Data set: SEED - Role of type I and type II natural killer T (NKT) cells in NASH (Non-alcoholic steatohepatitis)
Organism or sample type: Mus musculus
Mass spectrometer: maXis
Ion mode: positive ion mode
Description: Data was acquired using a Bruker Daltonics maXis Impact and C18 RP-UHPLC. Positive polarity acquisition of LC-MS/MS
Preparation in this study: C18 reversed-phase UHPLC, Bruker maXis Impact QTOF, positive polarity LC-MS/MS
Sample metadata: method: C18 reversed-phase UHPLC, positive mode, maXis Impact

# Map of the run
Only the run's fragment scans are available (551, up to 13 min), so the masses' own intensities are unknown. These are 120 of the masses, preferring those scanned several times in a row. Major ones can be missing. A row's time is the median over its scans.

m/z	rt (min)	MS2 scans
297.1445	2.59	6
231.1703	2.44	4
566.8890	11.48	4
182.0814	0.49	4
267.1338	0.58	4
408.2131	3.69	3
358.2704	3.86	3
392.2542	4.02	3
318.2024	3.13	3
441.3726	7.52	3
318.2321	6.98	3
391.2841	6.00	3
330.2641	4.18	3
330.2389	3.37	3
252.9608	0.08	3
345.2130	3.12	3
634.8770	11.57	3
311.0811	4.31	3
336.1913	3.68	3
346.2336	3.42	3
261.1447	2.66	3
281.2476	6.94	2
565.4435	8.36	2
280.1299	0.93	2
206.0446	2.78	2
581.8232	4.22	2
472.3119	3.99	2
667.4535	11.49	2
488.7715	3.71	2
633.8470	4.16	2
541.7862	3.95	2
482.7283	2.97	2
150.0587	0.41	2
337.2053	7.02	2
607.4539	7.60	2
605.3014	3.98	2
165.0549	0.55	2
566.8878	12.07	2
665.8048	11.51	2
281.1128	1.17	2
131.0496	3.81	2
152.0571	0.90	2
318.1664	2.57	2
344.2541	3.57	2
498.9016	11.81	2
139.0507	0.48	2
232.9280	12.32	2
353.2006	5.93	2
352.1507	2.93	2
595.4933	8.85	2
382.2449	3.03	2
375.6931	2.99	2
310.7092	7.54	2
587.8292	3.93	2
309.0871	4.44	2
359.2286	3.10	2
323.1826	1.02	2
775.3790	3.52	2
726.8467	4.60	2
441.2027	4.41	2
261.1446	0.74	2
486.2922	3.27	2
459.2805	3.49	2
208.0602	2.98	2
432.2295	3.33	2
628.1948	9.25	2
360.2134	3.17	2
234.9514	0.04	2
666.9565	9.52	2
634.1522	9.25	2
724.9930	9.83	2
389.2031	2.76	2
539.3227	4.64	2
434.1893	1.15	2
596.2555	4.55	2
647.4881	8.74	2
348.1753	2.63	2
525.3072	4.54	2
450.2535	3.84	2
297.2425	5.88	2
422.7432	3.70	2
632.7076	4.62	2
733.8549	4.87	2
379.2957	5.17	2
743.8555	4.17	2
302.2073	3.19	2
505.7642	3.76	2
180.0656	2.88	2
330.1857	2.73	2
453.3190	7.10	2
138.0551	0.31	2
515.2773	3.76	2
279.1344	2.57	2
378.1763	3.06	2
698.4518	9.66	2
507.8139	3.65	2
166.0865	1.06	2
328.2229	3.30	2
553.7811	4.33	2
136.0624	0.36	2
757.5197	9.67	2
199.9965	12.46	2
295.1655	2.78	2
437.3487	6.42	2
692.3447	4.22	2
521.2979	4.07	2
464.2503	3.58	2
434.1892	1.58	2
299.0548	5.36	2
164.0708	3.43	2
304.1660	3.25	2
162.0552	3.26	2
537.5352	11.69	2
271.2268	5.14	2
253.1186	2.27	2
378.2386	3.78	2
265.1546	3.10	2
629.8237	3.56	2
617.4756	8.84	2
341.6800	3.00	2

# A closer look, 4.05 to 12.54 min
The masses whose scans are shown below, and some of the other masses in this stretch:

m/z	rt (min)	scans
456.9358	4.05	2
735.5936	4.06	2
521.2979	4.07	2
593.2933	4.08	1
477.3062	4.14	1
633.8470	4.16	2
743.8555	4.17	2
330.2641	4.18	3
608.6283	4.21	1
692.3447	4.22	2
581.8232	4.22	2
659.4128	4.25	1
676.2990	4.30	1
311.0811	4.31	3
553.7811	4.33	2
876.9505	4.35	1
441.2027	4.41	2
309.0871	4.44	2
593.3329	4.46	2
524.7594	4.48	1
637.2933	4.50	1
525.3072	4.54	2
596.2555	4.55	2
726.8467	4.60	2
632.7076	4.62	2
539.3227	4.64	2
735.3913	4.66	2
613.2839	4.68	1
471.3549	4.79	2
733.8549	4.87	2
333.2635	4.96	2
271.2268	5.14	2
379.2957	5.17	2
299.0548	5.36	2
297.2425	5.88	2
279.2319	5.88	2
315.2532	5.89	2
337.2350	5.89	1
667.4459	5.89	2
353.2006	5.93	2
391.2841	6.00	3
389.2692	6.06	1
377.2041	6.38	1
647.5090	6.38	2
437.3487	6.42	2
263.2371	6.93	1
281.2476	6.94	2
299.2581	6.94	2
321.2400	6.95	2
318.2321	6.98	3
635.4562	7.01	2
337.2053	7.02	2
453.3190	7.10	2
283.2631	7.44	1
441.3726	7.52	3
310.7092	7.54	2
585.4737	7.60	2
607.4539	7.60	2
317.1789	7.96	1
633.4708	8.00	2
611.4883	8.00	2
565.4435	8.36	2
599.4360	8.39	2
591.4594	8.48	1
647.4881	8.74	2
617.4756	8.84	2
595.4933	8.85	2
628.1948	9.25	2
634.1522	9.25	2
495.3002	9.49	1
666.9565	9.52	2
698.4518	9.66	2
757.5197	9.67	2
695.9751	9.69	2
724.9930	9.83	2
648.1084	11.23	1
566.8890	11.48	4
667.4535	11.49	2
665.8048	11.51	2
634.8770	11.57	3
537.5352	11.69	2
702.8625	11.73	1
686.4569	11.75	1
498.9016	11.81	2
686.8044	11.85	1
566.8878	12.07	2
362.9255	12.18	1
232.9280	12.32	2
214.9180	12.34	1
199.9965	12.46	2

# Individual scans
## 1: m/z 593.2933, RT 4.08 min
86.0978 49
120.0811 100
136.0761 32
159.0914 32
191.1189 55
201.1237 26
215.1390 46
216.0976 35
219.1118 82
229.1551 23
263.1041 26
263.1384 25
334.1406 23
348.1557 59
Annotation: Ion formula probably C27H41N6O9+. (p = 0.54).
Fragment ions:
- 136.0761 C8H10NO+
- 159.0914 C10H11N2+
- 191.1189 C11H15N2O+
- 201.1237 C9H17N2O3+
- 215.1390 C10H19N2O3+
- 216.0976 C6H12N6O3+•
- 229.1551 C11H21N2O3+
- 334.1406 C16H20N3O5+
- 348.1557 C17H22N3O5+

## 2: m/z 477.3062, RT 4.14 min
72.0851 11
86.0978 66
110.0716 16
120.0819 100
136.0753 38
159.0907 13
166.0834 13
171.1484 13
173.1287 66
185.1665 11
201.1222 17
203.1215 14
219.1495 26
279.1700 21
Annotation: Likely formula C25H40N4O5 ([M+H]+, ion C25H41N4O5+). A better scan would help confirm this. (p = 0.80).
Fragment ions:
- 110.0716 C5H8N3+
- 136.0753 C8H10NO+
- 166.0834 C4H12N3O4+
- 173.1287 C8H17N2O2+
- 185.1665 C10H21N2O+
- 219.1495 C13H19N2O+
Chance of each structure for C25H40N4O5 [M+H]+:
- CC(C)CC(N)C(=O)NC(C(=O)NC(C(=O)NC(Cc1ccccc1)C(=O)O)C(C)C)C(C)C (in silico) (0.07)
- CCC(C)C(N)C(=O)NC(C(=O)NC(C(=O)NC(Cc1ccccc1)C(=O)O)C(C)C)C(C)C (in silico) (0.03)
- other (0.90)

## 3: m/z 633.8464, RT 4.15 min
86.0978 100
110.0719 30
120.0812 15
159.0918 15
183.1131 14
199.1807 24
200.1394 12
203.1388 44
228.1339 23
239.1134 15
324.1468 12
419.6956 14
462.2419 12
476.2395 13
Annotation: Low-mass fragments fit 159.0918 C10H11N2+, 110.0719 C5H8N3+. Possible markers: 159.0918 (tryptophan immonium), 110.0719 (histidine immonium). Formula: undetermined. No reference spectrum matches.

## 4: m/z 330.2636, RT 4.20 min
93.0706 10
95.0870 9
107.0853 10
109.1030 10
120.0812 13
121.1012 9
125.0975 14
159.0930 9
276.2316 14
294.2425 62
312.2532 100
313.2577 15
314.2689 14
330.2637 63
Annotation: Likely formula C18H35NO4 ([M+H]+, ion C18H36NO4+). (p = 0.77).
Fragment ions:
- 93.0706 C7H9+
- 107.0853 C8H11+
- 121.1012 C9H13+
- 125.0975 C8H13O+
- 312.2532 C18H34NO3+
- 330.2637 C18H36NO4+ (precursor)

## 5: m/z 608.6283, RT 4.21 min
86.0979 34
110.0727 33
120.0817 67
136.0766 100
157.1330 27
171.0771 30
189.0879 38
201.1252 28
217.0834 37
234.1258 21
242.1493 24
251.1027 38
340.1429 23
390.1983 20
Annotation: Low-mass fragments fit 171.0771 C7H11N2O3+, 136.0766 C8H10NO+. Possible markers: 136.0766 (tyrosine immonium). Formula: undetermined. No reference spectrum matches.

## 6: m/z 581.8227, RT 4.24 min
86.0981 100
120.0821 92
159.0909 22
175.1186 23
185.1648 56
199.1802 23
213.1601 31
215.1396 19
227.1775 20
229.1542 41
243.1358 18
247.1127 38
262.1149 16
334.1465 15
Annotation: Formula: undetermined. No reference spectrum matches.

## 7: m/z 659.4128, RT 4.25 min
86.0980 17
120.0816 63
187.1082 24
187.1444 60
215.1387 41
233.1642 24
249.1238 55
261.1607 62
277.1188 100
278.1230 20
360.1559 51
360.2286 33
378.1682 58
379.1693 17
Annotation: Likely formula C34H54N6O7 ([M+H]+, ion C34H55N6O7+). (p = 0.87). Likely class: Polypeptides. A better scan would help confirm this.
Fragment ions:
- 187.1082 C8H15N2O3+
- 187.1444 C9H19N2O2+
- 233.1642 C12H19N5+•
- 249.1238 C13H17N2O3+
- 261.1607 C15H21N2O2+
- 277.1188 C14H17N2O4+
- 360.1559 C18H22N3O5+
- 360.2286 C20H30N3O3+
- 378.1682 C18H24N3O6+

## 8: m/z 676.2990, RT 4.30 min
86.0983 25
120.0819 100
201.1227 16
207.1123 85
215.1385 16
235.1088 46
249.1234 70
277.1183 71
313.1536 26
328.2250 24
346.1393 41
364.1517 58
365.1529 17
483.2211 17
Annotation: Likely formula C35H41N5O9 ([M+H]+, ion C35H42N5O9+). A better scan would help confirm this. (p = 0.85).
Fragment ions:
- 207.1123 C9H13N5O+•
- 235.1088 C12H15N2O3+
- 328.2250 C16H30N3O4+
- 346.1393 C14H22N2O8+•
- 364.1517 C17H22N3O6+
Chance of each structure for C35H41N5O9 [M+H]+:
- NC(Cc1ccccc1)C(=O)NC(CCC(=O)O)C(=O)NC(CO)C(=O)NC(Cc1ccccc1)C(=O)NC(Cc1ccccc1)C(=O)O (in silico) (0.16)
- other (0.84)

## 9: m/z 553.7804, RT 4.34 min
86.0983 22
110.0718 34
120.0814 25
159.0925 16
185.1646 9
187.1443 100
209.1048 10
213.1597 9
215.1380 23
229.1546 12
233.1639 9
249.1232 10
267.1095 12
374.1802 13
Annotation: Low-mass fragments fit 159.0925 C10H11N2+, 110.0718 C5H8N3+. Possible markers: 159.0925 (tryptophan immonium), 110.0718 (histidine immonium). Formula: undetermined. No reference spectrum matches.

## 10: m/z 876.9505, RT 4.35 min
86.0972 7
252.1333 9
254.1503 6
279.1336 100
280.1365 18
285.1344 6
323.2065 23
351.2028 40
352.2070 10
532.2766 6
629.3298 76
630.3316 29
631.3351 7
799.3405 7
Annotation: Low-mass fragments fit 86.0972 C5H12N+. Formula: undetermined. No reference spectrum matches.

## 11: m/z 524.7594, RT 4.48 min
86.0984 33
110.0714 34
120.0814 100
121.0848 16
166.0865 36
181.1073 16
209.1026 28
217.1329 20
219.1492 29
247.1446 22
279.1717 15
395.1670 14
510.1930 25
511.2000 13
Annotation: Low-mass fragments fit 110.0714 C5H8N3+. Possible markers: 110.0714 (histidine immonium). Formula: undetermined. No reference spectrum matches.

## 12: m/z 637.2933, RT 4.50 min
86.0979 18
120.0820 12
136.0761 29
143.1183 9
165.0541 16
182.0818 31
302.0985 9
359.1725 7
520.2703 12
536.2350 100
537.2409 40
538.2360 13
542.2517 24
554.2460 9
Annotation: Low-mass fragments fit 143.1183 C7H15N2O+, 136.0761 C8H10NO+. Possible markers: 136.0761 (tyrosine immonium). Formula: undetermined. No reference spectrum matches.

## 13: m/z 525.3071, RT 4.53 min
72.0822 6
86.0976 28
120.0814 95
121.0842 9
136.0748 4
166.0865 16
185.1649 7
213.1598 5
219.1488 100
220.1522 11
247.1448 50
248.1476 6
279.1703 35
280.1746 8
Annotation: Likely formula C29H40N4O5 ([M+H]+, ion C29H41N4O5+). (p = 0.99).
Fragment ions:
- 86.0976 C5H12N+
- 166.0865 C9H12NO2+
- 185.1649 C10H21N2O+
- 213.1598 C11H21N2O2+
- 247.1448 C14H19N2O2+
- 279.1703 C15H23N2O3+
Chance of each structure for C29H40N4O5 [M+H]+:
- CC(C)CC(NC(=O)C(NC(=O)C(N)Cc1ccccc1)C(C)C)C(=O)NC(Cc1ccccc1)C(=O)O (in silico) (0.18)
- CCC(C)C(NC(=O)C(NC(=O)C(N)Cc1ccccc1)C(C)C)C(=O)NC(Cc1ccccc1)C(=O)O (in silico) (0.05)
- other (0.77)

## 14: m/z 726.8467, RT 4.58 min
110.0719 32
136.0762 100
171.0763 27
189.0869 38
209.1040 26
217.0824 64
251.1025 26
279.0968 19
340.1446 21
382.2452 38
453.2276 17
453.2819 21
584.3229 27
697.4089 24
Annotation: Low-mass fragments fit 136.0762 C8H10NO+, 110.0719 C5H8N3+. Possible markers: 136.0762 (tyrosine immonium), 110.0719 (histidine immonium). Formula: undetermined. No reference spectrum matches.

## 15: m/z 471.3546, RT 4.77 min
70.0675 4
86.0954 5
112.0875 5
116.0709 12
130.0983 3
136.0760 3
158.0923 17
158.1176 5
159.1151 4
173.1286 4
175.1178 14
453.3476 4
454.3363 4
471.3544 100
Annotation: Ion formula probably C24H47N4O5+. (p = 0.68).
Fragment ions:
- 112.0875 C5H10N3+
- 116.0709 C5H10NO2+
- 130.0983 C5H12N3O+
- 136.0760 C8H10NO+
- 158.0923 C6H12N3O2+
- 158.1176 C8H16NO2+
- 173.1286 C8H17N2O2+
- 471.3544 C24H47N4O5+ (precursor)

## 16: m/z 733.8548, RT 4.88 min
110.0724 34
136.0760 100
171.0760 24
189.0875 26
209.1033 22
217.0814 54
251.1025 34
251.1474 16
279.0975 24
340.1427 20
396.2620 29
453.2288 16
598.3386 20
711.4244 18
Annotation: Low-mass fragments fit 136.0760 C8H10NO+. Possible markers: 136.0760 (tyrosine immonium). Formula: undetermined. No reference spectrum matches.

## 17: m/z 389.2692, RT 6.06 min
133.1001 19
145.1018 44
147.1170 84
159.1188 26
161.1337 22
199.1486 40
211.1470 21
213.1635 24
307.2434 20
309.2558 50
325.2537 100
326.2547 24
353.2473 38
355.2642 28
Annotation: Tentatively 3,12-Diketocholanic acid, CC(CCC(=O)O)C1CCC2C3CCC4CC(=O)CCC4(C)C3CC(=O)C12C (C24H36O4, [M+H]+). (p = 0.67). Likely class: Steroids and steroid derivatives.
Fragment ions:
- 145.1018 C11H13+
- 147.1170 C11H15+
- 161.1337 C12H17+
- 199.1486 C15H19+
- 307.2434 C23H31+
- 325.2537 C23H33O+
Chance of each structure for C24H36O4 [M+H]+:
- 3,12-Diketocholanic acid, CC(CCC(=O)O)C1CCC2C3CCC4CC(=O)CCC4(C)C3CC(=O)C12C (0.67)
- 7,12-Dioxo-5beta-cholan-24-oic acid, CC(CCC(=O)O)C1CCC2C3C(=O)CC4CCCCC4(C)C3CC(=O)C12C (0.03)
- other (0.30)

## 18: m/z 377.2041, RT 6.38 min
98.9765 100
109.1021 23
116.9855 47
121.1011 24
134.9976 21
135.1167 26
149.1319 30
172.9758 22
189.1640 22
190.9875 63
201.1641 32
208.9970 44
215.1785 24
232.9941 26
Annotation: Low-mass fragments fit 135.1167 C10H15+, 121.1011 C9H13+, 109.1021 C8H13+. Formula: undetermined. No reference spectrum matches.

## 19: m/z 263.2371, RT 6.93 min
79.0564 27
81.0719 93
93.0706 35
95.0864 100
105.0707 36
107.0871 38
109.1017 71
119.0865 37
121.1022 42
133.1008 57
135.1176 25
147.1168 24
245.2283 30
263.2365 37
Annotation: Ion formula C18H31O+; adduct and structure open. (p = 1.00). Likely class: Fatty Acyls.
Fragment ions:
- 93.0706 C7H9+
- 95.0864 C7H11+
- 105.0707 C8H9+
- 109.1017 C8H13+
- 119.0865 C9H11+
- 121.1022 C9H13+
- 133.1008 C10H13+
- 135.1176 C10H15+
- 147.1168 C11H15+
- 245.2283 C18H29+
- 263.2365 C18H31O+ (precursor)

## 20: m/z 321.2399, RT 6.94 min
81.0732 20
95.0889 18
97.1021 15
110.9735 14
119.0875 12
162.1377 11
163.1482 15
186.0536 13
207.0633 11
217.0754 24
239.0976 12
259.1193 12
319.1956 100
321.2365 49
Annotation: Ion formula C18H34NaO3+; adduct and structure open. This ion alone may not settle the call. Much of the strong signal is not assigned to this ion.

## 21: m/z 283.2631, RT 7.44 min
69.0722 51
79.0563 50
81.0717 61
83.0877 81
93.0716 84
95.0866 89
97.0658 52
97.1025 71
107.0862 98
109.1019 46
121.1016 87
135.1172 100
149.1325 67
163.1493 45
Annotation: Likely formula C18H34O2 ([M+H]+, ion C18H35O2+). (p = 0.85).
Fragment ions:
- 95.0866 C7H11+
- 97.0658 C6H9O+
- 97.1025 C7H13+
- 107.0862 C8H11+
- 109.1019 C8H13+
- 121.1016 C9H13+
- 135.1172 C10H15+
- 149.1325 C11H17+

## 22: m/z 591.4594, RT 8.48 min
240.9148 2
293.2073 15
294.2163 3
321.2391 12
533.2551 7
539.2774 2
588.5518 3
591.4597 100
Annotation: Ion formula probably C34H64NaO6+. A better scan would help confirm this.

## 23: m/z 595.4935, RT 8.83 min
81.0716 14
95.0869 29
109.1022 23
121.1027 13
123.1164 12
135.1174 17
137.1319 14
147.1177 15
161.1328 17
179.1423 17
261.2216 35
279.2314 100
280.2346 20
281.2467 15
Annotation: Ion formula C36H67O6+; adduct and structure open. A better scan would help confirm this.

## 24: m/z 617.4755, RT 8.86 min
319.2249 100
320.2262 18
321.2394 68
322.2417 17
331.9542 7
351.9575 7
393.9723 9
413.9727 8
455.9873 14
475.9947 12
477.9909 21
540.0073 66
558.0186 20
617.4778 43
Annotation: Ion formula probably C36H66NaO6+. A better scan would help confirm this.

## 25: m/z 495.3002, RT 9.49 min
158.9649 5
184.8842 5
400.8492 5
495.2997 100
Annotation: Ion formula probably C33H39N2O2+. A better scan would help confirm this.

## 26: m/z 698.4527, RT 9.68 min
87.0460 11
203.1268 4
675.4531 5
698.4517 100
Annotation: Reads as siloxane background ion. A better scan would help confirm this. (p = 0.93)

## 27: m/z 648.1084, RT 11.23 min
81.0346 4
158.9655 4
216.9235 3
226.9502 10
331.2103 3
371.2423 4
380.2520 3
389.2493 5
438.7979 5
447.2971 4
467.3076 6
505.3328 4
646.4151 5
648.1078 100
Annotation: Reads as inorganic or metal-containing ion. A better scan would help confirm this. (p = 0.78)

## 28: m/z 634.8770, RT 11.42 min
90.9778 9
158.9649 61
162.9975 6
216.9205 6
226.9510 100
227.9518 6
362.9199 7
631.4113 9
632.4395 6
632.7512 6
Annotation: Reads as salt cluster ion. (p = 0.80)

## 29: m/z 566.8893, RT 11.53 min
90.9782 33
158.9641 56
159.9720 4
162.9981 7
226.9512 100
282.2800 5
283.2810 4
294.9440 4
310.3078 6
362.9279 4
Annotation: Reads as salt cluster ion. (p = 0.80)

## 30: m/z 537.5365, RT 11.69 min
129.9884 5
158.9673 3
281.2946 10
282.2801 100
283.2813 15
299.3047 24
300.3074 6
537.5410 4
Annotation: [M+H]+ of C34H68N2O2; a weak lead is N-[2-(hexadecanoylamino)ethyl]hexadecanamide, CCCCCCCCCCCCCCCC(=O)NCCNC(=O)CCCCCCCCCCCCCCC or something close to it. A better scan would help confirm this. (p = 0.67).
Fragment ions:
- 282.2801 C18H36NO+
- 537.5410 C34H69N2O2+ (precursor)

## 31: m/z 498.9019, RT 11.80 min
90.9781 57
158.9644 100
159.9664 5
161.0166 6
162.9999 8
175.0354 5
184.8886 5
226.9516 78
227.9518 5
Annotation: Reads as salt cluster ion. (p = 0.96)

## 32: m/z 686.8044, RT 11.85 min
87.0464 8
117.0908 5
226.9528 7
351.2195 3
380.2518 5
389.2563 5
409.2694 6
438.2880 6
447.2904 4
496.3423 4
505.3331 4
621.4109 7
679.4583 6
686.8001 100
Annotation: Reads as inorganic or metal-containing ion. A better scan would help confirm this. (p = 0.77)

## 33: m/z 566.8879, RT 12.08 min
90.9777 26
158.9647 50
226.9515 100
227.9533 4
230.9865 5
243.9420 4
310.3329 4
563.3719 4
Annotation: Reads as salt cluster ion. (p = 0.80)

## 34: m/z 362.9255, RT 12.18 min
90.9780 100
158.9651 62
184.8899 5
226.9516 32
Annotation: Reads as salt cluster ion. (p = 0.80)

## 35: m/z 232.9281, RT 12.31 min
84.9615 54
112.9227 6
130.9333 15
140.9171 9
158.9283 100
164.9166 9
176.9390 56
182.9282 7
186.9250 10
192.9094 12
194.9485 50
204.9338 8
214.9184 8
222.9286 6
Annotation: Reads as inorganic or metal-containing ion. (p = 0.80)

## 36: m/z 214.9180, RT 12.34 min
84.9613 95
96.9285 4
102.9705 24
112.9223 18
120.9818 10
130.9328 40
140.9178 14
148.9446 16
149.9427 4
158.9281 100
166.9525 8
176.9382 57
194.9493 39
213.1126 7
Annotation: Reads as inorganic or metal-containing ion. (p = 0.80)

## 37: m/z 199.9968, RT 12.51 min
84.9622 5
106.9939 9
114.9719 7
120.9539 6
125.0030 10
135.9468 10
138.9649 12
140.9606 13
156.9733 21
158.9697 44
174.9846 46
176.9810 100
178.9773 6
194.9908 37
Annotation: Reads as inorganic or metal-containing ion. (p = 0.80)

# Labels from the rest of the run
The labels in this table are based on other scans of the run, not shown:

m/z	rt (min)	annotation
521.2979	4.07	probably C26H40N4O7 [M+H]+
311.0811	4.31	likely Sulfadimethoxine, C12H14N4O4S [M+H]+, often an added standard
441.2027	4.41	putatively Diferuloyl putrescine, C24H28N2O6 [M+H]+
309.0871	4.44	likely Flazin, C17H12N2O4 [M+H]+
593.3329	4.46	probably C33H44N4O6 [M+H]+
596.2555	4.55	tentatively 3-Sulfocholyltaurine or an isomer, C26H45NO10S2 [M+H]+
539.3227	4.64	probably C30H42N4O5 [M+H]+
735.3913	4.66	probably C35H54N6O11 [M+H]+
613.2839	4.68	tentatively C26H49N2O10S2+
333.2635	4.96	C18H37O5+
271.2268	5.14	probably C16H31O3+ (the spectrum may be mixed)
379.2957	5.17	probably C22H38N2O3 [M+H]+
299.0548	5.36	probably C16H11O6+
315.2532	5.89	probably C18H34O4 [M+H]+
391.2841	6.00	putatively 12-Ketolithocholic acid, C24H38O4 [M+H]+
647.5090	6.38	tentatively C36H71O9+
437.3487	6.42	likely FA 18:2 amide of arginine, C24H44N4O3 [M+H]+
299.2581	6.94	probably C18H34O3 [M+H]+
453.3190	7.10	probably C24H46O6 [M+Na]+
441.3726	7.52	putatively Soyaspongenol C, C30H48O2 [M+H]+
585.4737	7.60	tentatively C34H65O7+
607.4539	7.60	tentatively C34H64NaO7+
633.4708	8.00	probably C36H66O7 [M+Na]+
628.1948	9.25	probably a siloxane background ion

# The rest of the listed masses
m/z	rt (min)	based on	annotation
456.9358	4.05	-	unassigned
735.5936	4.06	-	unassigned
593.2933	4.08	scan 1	tentatively C27H41N6O9+
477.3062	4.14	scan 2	probably C25H40N4O5 [M+H]+
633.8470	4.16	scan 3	unassigned
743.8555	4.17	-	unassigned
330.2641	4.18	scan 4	probably C18H35NO4 [M+H]+
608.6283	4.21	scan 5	unassigned
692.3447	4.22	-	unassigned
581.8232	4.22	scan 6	unassigned
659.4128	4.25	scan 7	probably C34H54N6O7 [M+H]+
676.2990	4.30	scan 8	probably C35H41N5O9 [M+H]+
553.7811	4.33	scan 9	unassigned
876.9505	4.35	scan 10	unassigned
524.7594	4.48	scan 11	unassigned
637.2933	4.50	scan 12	unassigned
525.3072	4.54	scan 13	probably C29H40N4O5 [M+H]+
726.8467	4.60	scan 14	unassigned
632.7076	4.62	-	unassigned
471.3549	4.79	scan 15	tentatively C24H47N4O5+
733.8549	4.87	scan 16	unassigned
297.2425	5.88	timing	probably [M+H-H2O]+ of the molecule that gives 315.2532 (C18H34O4)
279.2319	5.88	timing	probably [M+H-2H2O]+ of the molecule that gives 315.2532 (C18H34O4)
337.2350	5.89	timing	probably [M+Na]+ of the molecule that gives 315.2532 (C18H34O4)
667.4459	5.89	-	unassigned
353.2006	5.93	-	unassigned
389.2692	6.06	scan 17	tentatively 3,12-Diketocholanic acid, C24H36O4 [M+H]+
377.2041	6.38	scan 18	unassigned
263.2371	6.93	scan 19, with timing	probably [M+H-2H2O]+ of the molecule that gives 299.2581 (C18H34O3)
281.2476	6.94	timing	probably [M+H-H2O]+ of the molecule that gives 299.2581 (C18H34O3)
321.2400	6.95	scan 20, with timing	probably [M+Na]+ of the molecule that gives 299.2581 (C18H34O3)
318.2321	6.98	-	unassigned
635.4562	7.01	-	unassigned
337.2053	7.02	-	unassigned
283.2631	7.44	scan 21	probably C18H34O2 [M+H]+
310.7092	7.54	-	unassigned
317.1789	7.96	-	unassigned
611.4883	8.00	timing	probably [M+H]+ of the molecule that gives 633.4708 (C36H66O7)
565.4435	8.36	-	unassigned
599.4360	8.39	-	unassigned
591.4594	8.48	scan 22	tentatively C34H64NaO6+
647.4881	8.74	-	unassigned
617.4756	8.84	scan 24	tentatively C36H66NaO6+
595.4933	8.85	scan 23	probably C36H67O6+
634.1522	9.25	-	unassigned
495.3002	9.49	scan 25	tentatively C33H39N2O2+
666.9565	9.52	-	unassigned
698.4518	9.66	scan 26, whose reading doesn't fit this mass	unassigned
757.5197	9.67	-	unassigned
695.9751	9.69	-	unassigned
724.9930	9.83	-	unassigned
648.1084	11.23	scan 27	probably an inorganic or metal-containing ion
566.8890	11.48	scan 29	probably a salt cluster ion
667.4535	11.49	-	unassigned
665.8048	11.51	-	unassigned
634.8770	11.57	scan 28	probably a salt cluster ion
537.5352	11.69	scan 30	tentatively N-[2-(hexadecanoylamino)ethyl]hexadecanamide or an isomer, C34H68N2O2 [M+H]+, usually a lab contaminant
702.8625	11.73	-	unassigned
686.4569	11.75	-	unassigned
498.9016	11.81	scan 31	probably a salt cluster ion
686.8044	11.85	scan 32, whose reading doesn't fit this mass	unassigned
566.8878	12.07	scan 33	probably a salt cluster ion
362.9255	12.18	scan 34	probably a salt cluster ion
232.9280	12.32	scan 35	probably an inorganic or metal-containing ion
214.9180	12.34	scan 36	probably an inorganic or metal-containing ion
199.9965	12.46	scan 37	probably an inorganic or metal-containing ion

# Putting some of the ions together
- At 5.89 min, 4 masses probably come from one molecule, C18H34O4: 315.2532 [M+H]+, 337.2350 [M+Na]+, 297.2425 [M+H-H2O]+ and 279.2319 [M+H-2H2O]+.
- At 6.94 min, 4 masses probably come from one molecule, C18H34O3: 299.2581 [M+H]+, 321.2400 [M+Na]+, 281.2476 [M+H-H2O]+ and 263.2371 [M+H-2H2O]+.
- At 8.00 min, 2 masses probably come from one molecule, C36H66O7: 633.4708 [M+Na]+ and 611.4883 [M+H]+.